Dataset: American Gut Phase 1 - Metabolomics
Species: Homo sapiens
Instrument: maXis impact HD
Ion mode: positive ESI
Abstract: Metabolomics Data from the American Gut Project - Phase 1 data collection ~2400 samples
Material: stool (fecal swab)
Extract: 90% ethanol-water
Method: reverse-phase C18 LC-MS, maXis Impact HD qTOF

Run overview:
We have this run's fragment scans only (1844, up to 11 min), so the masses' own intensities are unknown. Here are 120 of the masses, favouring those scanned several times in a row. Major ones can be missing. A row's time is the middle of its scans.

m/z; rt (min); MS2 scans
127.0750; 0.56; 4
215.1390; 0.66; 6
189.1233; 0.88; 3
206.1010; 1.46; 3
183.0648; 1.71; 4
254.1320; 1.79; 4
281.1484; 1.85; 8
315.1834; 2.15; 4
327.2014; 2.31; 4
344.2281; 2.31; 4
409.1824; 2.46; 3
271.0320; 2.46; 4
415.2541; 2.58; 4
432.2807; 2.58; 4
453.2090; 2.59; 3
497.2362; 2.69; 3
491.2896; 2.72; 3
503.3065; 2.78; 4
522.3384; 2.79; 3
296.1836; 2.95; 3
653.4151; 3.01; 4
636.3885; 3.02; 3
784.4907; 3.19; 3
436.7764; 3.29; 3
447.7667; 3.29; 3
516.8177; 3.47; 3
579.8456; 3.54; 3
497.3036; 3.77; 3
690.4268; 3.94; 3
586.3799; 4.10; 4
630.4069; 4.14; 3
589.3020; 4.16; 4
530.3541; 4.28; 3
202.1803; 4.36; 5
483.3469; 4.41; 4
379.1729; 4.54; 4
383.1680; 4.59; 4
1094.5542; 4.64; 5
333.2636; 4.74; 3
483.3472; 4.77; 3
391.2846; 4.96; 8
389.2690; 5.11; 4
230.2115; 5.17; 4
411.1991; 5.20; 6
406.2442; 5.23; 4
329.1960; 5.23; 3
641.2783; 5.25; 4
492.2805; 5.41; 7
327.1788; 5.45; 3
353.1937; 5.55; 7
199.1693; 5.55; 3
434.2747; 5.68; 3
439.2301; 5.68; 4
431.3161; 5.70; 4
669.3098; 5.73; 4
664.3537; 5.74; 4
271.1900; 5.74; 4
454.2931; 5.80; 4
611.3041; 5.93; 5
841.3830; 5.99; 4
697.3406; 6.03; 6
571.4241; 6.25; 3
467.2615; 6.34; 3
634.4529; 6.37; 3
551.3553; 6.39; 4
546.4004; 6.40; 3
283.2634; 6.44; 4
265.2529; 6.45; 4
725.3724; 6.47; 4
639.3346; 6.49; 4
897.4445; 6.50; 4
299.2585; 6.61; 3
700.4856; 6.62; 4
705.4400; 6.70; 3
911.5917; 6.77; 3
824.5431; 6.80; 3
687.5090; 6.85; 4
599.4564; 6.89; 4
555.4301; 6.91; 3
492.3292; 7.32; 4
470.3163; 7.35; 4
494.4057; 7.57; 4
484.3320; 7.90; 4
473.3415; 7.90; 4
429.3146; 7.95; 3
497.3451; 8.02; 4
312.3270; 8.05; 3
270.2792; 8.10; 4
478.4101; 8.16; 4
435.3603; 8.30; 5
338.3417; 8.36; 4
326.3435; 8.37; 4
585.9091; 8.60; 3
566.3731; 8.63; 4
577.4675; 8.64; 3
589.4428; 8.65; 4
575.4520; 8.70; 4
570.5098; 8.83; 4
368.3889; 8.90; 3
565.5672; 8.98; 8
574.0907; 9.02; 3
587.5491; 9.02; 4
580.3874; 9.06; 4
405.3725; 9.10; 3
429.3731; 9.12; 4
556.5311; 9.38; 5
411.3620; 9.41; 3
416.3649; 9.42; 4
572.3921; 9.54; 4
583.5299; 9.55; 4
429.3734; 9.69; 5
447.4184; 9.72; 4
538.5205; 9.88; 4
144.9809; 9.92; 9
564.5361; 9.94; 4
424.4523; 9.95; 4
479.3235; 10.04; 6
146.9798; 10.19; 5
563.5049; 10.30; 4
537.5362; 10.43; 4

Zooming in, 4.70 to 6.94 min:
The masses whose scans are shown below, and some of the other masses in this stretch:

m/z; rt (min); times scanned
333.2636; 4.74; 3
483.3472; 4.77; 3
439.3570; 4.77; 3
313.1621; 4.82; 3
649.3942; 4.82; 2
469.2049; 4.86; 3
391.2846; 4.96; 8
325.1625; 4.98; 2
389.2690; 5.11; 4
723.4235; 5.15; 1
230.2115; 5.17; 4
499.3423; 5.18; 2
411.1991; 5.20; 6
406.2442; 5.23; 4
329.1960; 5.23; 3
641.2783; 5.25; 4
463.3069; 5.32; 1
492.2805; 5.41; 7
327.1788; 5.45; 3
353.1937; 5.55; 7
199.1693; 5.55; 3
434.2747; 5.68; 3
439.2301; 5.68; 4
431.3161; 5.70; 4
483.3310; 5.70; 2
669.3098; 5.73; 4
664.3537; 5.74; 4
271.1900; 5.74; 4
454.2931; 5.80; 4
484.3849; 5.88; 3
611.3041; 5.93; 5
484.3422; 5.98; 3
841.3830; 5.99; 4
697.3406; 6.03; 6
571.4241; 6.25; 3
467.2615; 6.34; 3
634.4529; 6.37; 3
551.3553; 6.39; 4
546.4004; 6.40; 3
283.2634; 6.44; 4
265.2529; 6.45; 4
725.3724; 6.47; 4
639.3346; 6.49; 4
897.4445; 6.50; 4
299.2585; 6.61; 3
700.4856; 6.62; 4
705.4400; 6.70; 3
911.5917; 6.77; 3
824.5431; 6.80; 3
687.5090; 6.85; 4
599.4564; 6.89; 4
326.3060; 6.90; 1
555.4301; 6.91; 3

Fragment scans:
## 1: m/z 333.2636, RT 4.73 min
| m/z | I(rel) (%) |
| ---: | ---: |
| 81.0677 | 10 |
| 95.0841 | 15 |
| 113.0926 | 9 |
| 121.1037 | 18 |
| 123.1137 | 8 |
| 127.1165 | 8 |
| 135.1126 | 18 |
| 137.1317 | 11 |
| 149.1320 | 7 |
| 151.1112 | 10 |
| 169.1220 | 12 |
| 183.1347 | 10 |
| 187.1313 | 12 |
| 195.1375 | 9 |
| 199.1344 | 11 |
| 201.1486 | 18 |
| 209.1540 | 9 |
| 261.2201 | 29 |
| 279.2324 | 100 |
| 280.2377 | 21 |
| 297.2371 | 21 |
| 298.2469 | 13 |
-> Ion C18H37O5+, likely [M+H]+ of C18H36O5; structure open. A better scan would help confirm this. (p = 0.73).
Candidates for C18H36O5 [M+H]+, with the chance of each:
- Isophloionolic acid, O=C(O)CCCCCCCC(O)C(O)CCCCCCCCO: 17%
- 9,10,12-trihydroxyoctadecanoic acid, CCCCCCC(O)CC(O)C(O)CCCCCCCC(=O)O: 4%
- 9,10,13-trihydroxystearic acid, CCCCCC(O)CCC(O)C(O)CCCCCCCC(=O)O: 3%
- other: 76%
Assigned peaks:
- m/z 137.1317 C10H17+
- m/z 149.1320 C11H17+
- m/z 151.1112 C10H15O+
- m/z 169.1220 C10H17O2+
- m/z 187.1313 C10H19O3+
- m/z 201.1486 C11H21O3+
- m/z 261.2201 C18H29O+
- m/z 279.2324 C18H31O2+ (3 H2O lost)

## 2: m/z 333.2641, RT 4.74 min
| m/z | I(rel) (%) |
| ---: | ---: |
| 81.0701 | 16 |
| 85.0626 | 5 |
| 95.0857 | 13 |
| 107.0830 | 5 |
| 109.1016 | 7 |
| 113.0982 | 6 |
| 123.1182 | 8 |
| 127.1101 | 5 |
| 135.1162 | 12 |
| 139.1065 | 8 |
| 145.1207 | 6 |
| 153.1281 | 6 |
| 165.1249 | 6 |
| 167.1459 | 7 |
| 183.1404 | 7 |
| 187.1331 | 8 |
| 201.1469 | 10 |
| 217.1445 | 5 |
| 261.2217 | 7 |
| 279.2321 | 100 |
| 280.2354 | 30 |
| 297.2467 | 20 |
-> Ion C18H37O5+, likely [M+H]+ of C18H36O5; structure open. A better scan would help confirm this. (p = 0.80).
Assigned peaks:
- m/z 81.0701 C6H9+
- m/z 95.0857 C7H11+
- m/z 109.1016 C8H13+
- m/z 135.1162 C10H15+
- m/z 153.1281 C10H17O+
- m/z 187.1331 C10H19O3+
- m/z 261.2217 C18H29O+
- m/z 279.2321 C18H31O2+ (3 H2O lost)

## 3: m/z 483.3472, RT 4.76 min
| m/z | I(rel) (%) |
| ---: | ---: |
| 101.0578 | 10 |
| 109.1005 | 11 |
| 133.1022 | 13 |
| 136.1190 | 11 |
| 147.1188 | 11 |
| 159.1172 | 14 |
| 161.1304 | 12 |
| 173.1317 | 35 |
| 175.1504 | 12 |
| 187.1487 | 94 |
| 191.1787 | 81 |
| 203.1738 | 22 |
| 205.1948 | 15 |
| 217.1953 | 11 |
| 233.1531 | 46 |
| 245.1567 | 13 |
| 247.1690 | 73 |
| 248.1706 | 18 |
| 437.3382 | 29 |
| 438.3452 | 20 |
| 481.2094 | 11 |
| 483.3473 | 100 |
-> Ion formula C31H47O4+; adduct and structure open. (p = 1.00). Class: Prenol lipids.
Assigned peaks:
- m/z 109.1005 C8H13+
- m/z 159.1172 C12H15+
- m/z 173.1317 C13H17+
- m/z 187.1487 C14H19+
- m/z 191.1787 C14H23+
- m/z 205.1948 C15H25+
- m/z 217.1953 C16H25+
- m/z 233.1531 C15H21O2+
- m/z 247.1690 C16H23O2+
- m/z 437.3382 C30H45O2+ (CH2O2 lost)
- m/z 483.3473 precursor

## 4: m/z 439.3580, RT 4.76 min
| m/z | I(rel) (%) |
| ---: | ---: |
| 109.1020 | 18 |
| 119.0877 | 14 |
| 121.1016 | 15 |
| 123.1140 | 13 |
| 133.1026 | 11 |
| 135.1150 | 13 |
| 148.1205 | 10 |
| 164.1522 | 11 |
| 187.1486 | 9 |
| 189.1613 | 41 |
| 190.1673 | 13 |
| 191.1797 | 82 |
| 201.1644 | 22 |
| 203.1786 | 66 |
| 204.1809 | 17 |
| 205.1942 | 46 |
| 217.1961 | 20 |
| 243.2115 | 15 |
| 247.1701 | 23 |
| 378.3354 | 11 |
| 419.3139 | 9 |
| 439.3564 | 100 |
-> Ion formula C30H47O2+; adduct and structure open. A better scan would help confirm this. (p = 0.96).
Assigned peaks:
- m/z 121.1016 C9H13+
- m/z 187.1486 C14H19+
- m/z 191.1797 C14H23+
- m/z 201.1644 C15H21+
- m/z 203.1786 C15H23+
- m/z 205.1942 C15H25+
- m/z 243.2115 C18H27+
- m/z 247.1701 C16H23O2+
- m/z 439.3564 precursor

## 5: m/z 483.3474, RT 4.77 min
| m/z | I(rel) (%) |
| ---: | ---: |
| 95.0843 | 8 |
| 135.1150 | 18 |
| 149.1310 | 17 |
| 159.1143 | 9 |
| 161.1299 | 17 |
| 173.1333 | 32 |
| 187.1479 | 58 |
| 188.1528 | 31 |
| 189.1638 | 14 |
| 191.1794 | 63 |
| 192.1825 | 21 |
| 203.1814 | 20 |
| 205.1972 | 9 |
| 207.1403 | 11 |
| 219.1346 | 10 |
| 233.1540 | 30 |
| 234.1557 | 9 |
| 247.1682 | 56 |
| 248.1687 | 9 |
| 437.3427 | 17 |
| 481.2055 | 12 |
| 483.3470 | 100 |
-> Precursor loses CH2O2 to 437.3427.

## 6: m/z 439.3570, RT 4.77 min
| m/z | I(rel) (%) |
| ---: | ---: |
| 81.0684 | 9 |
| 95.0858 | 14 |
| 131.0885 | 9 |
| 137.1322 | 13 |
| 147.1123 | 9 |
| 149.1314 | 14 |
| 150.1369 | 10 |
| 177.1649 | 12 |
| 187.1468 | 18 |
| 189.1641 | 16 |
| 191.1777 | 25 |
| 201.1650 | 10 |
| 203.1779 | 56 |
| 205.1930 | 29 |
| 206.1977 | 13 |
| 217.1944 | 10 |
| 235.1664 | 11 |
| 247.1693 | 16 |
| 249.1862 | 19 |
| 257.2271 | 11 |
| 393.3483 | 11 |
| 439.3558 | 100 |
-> Ion formula C30H47O2+; adduct and structure open.

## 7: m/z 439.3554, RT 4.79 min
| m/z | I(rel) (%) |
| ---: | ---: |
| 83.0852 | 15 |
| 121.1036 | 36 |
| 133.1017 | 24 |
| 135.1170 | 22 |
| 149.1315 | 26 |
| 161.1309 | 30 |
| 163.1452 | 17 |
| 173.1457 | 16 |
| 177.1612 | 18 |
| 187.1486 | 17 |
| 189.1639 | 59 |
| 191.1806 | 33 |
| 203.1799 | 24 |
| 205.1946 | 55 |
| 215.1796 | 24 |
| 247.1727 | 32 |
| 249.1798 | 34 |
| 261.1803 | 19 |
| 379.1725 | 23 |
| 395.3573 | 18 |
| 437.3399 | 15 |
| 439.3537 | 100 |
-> Ion formula C30H47O2+; adduct and structure open.

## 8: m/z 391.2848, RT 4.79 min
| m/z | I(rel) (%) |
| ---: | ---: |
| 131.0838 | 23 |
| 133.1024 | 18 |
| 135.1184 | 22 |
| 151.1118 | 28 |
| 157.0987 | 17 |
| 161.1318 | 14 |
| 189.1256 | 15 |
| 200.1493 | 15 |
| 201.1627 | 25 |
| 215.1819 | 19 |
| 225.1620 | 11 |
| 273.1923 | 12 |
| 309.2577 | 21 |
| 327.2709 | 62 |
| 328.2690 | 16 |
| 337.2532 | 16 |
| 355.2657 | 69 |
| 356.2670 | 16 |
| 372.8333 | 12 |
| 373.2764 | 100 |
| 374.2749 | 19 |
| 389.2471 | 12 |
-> Ion formula C24H39O4+; adduct and structure open.

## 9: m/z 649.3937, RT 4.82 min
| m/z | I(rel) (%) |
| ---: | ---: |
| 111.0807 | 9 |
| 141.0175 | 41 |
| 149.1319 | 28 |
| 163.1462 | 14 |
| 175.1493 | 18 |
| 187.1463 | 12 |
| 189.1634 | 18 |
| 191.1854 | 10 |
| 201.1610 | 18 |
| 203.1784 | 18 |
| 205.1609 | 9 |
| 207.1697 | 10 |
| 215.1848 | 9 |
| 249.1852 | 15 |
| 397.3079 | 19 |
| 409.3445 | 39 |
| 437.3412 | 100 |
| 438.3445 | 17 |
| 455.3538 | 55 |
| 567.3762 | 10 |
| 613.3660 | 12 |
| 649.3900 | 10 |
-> Ion C36H57O10+, likely [M+H]+ of C36H56O10; structure open. (p = 0.73).
Assigned peaks:
- m/z 111.0807 C7H11O+
- m/z 141.0175 C6H5O4+
- m/z 149.1319 C11H17+
- m/z 189.1634 C14H21+
- m/z 203.1784 C15H23+
- m/z 249.1852 C16H25O2+
- m/z 397.3079 C27H41O2+
- m/z 409.3445 C29H45O+
- m/z 437.3412 C30H45O2+
- m/z 455.3538 C30H47O3+
- m/z 649.3900 precursor

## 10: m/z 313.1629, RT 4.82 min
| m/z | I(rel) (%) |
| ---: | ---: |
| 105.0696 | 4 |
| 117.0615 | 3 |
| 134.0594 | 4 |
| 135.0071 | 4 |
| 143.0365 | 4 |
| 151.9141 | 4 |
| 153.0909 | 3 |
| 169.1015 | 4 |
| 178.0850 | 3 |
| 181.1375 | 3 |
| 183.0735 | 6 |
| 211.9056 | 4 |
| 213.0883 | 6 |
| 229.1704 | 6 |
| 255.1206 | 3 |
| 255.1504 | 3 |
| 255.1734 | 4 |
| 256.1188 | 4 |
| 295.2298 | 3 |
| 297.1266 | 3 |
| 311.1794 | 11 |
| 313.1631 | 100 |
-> Low-mass fragments fit 169.1015 C13H13+, 105.0696 C8H9+.

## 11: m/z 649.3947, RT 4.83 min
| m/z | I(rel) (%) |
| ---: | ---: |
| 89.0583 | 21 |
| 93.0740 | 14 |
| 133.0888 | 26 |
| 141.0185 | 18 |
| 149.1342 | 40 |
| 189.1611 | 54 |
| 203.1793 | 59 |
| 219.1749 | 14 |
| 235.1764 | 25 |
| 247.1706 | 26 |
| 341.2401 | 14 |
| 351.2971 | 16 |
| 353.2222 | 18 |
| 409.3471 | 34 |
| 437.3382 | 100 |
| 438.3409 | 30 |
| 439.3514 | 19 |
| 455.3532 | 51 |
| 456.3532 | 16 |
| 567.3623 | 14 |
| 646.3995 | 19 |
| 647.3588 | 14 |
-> Ion formula probably C36H57O10+. A better scan would help confirm this.

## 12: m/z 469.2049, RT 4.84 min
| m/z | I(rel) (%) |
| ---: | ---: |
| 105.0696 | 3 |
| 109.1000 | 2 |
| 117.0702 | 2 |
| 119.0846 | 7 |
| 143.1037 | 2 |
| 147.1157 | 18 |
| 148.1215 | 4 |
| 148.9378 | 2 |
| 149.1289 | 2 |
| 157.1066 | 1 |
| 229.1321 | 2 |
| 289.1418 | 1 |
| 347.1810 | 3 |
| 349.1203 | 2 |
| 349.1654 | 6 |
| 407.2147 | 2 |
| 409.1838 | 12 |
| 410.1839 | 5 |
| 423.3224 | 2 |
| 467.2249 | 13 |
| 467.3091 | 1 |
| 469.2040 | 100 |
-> Ion formula probably C21H34NaO10+. (p = 0.58).
Assigned peaks:
- m/z 105.0696 C8H9+
- m/z 117.0702 C9H9+
- m/z 119.0846 C9H11+
- m/z 147.1157 C11H15+
- m/z 289.1418 C15H22NaO4+
- m/z 347.1810 C18H28NaO5+
- m/z 349.1654 C19H25O6+
- m/z 469.2040 precursor

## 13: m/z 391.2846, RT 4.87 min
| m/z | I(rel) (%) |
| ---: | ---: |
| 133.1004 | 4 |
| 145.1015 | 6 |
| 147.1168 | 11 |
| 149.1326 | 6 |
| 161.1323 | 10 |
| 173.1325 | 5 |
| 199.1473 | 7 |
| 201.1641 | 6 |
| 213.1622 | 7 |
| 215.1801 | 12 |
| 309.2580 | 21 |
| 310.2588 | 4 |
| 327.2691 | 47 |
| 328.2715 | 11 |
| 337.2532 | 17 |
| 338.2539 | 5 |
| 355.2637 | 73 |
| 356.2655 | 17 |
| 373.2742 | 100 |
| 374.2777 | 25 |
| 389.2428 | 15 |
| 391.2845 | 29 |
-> [M+H]+ of C24H38O4. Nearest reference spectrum 12-Ketolithocholic acid, CC(CCC(=O)O)C1CCC2C3CCC4CC(O)CCC4(C)C3CC(=O)C12C; the fit is partial, so an isomer is as likely. (Lipids and lipid-like molecules / Steroids and steroid derivatives).
Assigned peaks:
- m/z 145.1015 C11H13+
- m/z 147.1168 C11H15+
- m/z 149.1326 C11H17+
- m/z 161.1323 C12H17+
- m/z 173.1325 C13H17+
- m/z 199.1473 C15H19+
- m/z 201.1641 C15H21+
- m/z 213.1622 C16H21+
- m/z 215.1801 C16H23+
- m/z 309.2580 C23H33+
- m/z 327.2691 C23H35O+ (CH2O2 + H2O lost)
- m/z 337.2532 C24H33O+ (3 H2O lost)
- m/z 355.2637 C24H35O2+ (2 H2O lost)
- m/z 373.2742 C24H37O3+ (H2O lost)
- m/z 391.2845 precursor

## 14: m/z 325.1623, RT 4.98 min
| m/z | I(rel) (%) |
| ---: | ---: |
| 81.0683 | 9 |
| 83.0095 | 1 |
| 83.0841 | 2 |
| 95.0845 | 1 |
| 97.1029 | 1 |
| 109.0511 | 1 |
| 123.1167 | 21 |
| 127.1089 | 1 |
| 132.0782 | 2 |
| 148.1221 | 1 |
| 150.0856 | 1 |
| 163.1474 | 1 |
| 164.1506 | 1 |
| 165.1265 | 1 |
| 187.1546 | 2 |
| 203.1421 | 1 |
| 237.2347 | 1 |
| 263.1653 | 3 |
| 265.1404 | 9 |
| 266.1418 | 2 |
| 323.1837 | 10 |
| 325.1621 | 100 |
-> Ion C15H26NaO6+, likely [M+Na]+ of C15H26O6; structure open. (p = 0.95).
Candidates for C15H26O6 [M+Na]+, with the chance of each:
- 2,2-bis(acetyloxymethyl)heptyl acetate, CCCCCC(COC(C)=O)(COC(C)=O)COC(C)=O: 8%
- (3,6-diacetyloxy-2,4-dimethylheptyl) acetate, CC(=O)OCC(C)C(OC(C)=O)C(C)CC(C)OC(C)=O: 8%
- other: 84%
Assigned peaks:
- m/z 83.0095 C2H4NaO2+
- m/z 95.0845 C7H11+
- m/z 123.1167 C9H15+
- m/z 163.1474 C12H19+
- m/z 165.1265 C11H17O+
- m/z 203.1421 C14H19O+
- m/z 265.1404 C13H22NaO4+ (C2H4O2 lost)
- m/z 325.1621 precursor

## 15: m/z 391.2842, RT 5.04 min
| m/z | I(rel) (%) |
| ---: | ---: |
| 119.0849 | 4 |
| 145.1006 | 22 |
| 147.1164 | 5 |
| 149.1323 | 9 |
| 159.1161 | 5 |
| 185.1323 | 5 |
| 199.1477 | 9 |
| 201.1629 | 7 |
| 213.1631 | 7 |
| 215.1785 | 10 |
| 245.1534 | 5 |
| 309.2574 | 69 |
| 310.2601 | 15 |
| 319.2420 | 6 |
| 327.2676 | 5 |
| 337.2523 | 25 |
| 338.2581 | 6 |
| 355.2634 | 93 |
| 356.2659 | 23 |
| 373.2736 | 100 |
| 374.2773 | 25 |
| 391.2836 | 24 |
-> Neutral formula C24H38O4 ([M+H]+); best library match 12-Ketolithocholic acid, SMILES C1(=O)CC2C(CCC3CC(O)CCC32C)C2CCC(C(C)CCC(=O)O)C12C.
Assigned peaks:
- m/z 145.1006 C11H13+
- m/z 149.1323 C11H17+
- m/z 199.1477 C15H19+
- m/z 201.1629 C15H21+
- m/z 213.1631 C16H21+
- m/z 215.1785 C16H23+
- m/z 245.1534 C16H21O2+
- m/z 309.2574 C23H33+
- m/z 319.2420 C24H31+
- m/z 327.2676 C23H35O+ (CH2O2 + H2O lost)
- m/z 337.2523 C24H33O+ (3 H2O lost)
- m/z 355.2634 C24H35O2+ (2 H2O lost)
- m/z 373.2736 C24H37O3+ (H2O lost)
- m/z 391.2836 precursor

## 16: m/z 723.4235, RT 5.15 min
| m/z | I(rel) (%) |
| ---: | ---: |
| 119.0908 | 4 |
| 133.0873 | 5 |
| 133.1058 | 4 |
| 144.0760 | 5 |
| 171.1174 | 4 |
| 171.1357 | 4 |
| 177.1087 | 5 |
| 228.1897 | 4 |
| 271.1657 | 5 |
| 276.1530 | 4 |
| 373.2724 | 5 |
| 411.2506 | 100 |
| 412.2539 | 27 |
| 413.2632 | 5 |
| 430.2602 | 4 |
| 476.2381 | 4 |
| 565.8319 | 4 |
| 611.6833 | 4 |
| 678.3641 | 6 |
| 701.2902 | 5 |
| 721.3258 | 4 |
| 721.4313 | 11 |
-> Ion C40H52FN10O2+; neutral C40H51FN10O2, RDBE 20; structure open.
Assigned peaks:
- m/z 144.0760 C5H10N3O2+
- m/z 171.1357 C6H15N6+
- m/z 411.2506 C22H31N6O2+
- m/z 678.3641 C38H45FN9O2+ (C2H7N lost)

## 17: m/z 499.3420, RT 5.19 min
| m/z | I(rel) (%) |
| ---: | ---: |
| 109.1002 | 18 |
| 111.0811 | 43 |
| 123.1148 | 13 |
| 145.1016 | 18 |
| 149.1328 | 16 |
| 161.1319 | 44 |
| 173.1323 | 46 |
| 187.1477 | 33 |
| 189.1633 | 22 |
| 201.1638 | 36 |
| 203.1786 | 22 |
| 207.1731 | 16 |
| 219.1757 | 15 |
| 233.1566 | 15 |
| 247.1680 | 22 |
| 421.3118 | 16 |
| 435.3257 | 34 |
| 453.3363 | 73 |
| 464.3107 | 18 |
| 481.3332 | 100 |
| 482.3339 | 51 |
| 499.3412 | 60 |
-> Ion C31H47O5+, likely [M+H]+ of C31H46O5; structure open. (p = 0.90). Class: Prenol lipids.
Assigned peaks:
- m/z 109.1002 C8H13+
- m/z 111.0811 C7H11O+
- m/z 145.1016 C11H13+
- m/z 149.1328 C11H17+
- m/z 161.1319 C12H17+
- m/z 173.1323 C13H17+
- m/z 187.1477 C14H19+
- m/z 189.1633 C14H21+
- m/z 201.1638 C15H21+
- m/z 203.1786 C15H23+
- m/z 207.1731 C14H23O+
- m/z 247.1680 C16H23O2+
- m/z 421.3118 C29H41O2+ (C2H6O3 lost)
- m/z 435.3257 C30H43O2+ (CH2O2 + H2O lost)
- m/z 453.3363 C30H45O3+ (CH2O2 lost)
- m/z 481.3332 C31H45O4+ (H2O lost)
- m/z 499.3412 precursor

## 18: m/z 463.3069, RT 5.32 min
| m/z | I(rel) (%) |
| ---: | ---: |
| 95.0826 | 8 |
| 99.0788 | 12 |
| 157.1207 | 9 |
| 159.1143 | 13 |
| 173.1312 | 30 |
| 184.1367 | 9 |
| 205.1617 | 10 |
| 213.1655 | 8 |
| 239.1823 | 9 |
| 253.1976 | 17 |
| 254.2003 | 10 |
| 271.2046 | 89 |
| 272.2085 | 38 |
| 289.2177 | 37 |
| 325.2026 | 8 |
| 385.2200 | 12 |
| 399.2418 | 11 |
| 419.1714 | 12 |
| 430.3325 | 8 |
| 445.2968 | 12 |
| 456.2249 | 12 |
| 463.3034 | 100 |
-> Ion formula probably C27H43O6+.

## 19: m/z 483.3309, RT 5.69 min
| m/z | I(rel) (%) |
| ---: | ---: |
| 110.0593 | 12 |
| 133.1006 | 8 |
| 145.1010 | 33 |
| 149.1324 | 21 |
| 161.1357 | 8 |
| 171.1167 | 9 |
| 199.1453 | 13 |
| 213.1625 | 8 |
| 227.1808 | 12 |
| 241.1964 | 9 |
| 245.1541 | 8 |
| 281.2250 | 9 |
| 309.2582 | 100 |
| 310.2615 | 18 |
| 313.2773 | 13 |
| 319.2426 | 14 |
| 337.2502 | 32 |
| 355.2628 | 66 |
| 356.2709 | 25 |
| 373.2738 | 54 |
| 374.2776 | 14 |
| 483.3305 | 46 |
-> Low-mass fragments fit 171.1167 C13H15+, 149.1324 C11H17+, 145.1010 C11H13+.

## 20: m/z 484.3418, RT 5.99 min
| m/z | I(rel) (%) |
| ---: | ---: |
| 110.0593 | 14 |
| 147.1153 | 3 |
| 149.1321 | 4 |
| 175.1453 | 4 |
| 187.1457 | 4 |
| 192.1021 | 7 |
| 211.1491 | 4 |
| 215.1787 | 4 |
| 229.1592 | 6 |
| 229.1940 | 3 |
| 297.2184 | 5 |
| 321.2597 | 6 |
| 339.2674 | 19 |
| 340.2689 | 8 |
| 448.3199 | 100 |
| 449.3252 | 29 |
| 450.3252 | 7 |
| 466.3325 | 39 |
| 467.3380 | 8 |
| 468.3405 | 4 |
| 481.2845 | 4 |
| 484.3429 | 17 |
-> Ion C30H46NO4+, likely [M+H]+ of C30H45NO4; structure open. (p = 0.97). Class: Steroids and steroid derivatives.
Candidates for C30H45NO4 [M+H]+, with the chance of each:
- CC(CCC(=O)Nc1ccccc1O)C1CCC2C3CCC4CC(O)CCC4(C)C3CC(O)C12C (in silico): 10%
- other: 90%
Assigned peaks:
- m/z 110.0593 C6H8NO+
- m/z 149.1321 C11H17+
- m/z 192.1021 C11H14NO2+
- m/z 229.1592 C16H21O+
- m/z 339.2674 C24H35O+
- m/z 448.3199 C30H42NO2+ (2 H2O lost)
- m/z 466.3325 C30H44NO3+ (H2O lost)
- m/z 484.3429 precursor

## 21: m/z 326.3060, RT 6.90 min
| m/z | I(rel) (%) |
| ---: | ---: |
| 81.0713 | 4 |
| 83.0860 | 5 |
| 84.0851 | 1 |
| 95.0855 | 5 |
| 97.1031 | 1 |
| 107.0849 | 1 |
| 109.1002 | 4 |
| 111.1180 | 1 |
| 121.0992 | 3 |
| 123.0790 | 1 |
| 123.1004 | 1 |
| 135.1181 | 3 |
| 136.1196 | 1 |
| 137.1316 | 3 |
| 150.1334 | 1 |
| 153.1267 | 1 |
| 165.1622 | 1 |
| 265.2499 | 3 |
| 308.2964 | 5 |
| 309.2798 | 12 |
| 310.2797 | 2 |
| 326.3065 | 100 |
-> Ion formula C20H40NO2+; adduct and structure open. (p = 1.00).
Assigned peaks:
- m/z 83.0860 C6H11+
- m/z 95.0855 C7H11+
- m/z 107.0849 C8H11+
- m/z 109.1002 C8H13+
- m/z 137.1316 C10H17+
- m/z 153.1267 C10H17O+
- m/z 309.2798 C20H37O2+ (NH3 lost)
- m/z 326.3065 precursor

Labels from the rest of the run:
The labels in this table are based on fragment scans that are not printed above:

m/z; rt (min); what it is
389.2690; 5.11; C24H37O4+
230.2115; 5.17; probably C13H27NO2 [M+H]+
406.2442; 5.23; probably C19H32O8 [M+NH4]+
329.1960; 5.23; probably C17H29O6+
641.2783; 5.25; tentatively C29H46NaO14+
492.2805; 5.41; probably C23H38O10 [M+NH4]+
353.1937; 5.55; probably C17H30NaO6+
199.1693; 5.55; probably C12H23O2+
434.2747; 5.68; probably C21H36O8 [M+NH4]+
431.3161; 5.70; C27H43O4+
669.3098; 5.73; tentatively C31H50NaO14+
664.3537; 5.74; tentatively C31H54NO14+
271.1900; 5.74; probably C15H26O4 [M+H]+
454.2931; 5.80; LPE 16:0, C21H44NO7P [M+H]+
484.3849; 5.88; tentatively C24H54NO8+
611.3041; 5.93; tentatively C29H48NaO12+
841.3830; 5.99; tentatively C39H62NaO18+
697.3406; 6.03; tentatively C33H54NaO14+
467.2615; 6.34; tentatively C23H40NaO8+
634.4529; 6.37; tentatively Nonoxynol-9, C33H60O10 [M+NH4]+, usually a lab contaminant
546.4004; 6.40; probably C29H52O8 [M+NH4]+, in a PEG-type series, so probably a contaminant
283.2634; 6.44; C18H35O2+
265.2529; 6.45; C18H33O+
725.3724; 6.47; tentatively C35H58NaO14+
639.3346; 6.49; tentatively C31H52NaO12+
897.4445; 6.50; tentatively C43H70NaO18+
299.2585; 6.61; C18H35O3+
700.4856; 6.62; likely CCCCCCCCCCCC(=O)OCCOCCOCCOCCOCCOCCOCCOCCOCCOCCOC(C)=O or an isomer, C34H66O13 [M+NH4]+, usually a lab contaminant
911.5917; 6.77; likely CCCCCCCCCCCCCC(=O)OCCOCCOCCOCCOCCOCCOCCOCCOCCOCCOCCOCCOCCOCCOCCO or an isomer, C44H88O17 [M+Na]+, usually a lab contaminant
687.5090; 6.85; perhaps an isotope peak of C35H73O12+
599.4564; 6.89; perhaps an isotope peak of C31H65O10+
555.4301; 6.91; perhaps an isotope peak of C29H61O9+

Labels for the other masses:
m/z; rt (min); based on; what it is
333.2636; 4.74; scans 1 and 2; probably C18H36O5 [M+H]+
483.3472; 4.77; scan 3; C31H47O4+
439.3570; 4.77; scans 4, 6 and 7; probably C30H47O2+
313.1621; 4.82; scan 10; unassigned
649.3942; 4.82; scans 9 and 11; probably C36H56O10 [M+H]+
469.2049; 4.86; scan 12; tentatively C21H34NaO10+
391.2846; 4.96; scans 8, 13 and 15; putatively 12-Ketolithocholic acid, C24H38O4 [M+H]+
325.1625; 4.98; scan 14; probably C15H26O6 [M+Na]+
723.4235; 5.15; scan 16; C40H52FN10O2+
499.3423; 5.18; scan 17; probably C31H46O5 [M+H]+
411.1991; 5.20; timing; probably [M+Na]+ of the molecule that gives 406.2442 (C19H32O8)
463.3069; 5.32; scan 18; tentatively C27H43O6+
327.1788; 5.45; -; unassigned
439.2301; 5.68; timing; probably [M+Na]+ of the molecule that gives 434.2747 (C21H36O8)
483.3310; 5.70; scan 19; unassigned
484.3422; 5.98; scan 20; probably C30H45NO4 [M+H]+
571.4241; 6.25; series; probably a PEG-type polymer or detergent, in a series with steps of C2H4O
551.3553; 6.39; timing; probably [M+Na]+ of the molecule that gives 546.4004 (C29H52O8), in a PEG-type series, so probably a contaminant
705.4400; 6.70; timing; probably [M+Na]+ of the molecule that gives 700.4856 (C34H66O13), usually a lab contaminant
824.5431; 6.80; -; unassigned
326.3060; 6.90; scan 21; C20H40NO2+

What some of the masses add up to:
- At 5.23 min, 2 masses probably come from one molecule, C19H32O8: 406.2442 [M+NH4]+ and 411.1991 [M+Na]+.
- At 5.68 min, 2 masses probably come from one molecule, C21H36O8: 434.2747 [M+NH4]+ and 439.2301 [M+Na]+.
- At 6.40 min, 2 masses probably come from one molecule, C29H52O8, in a PEG-type series, so probably a contaminant: 546.4004 [M+NH4]+ and 551.3553 [M+Na]+.
- At 6.62 min, 2 masses probably come from one molecule, likely CCCCCCCCCCCC(=O)OCCOCCOCCOCCOCCOCCOCCOCCOCCOCCOC(C)=O or an isomer (C34H66O13), usually a lab contaminant: 700.4856 [M+NH4]+ and 705.4400 [M+Na]+.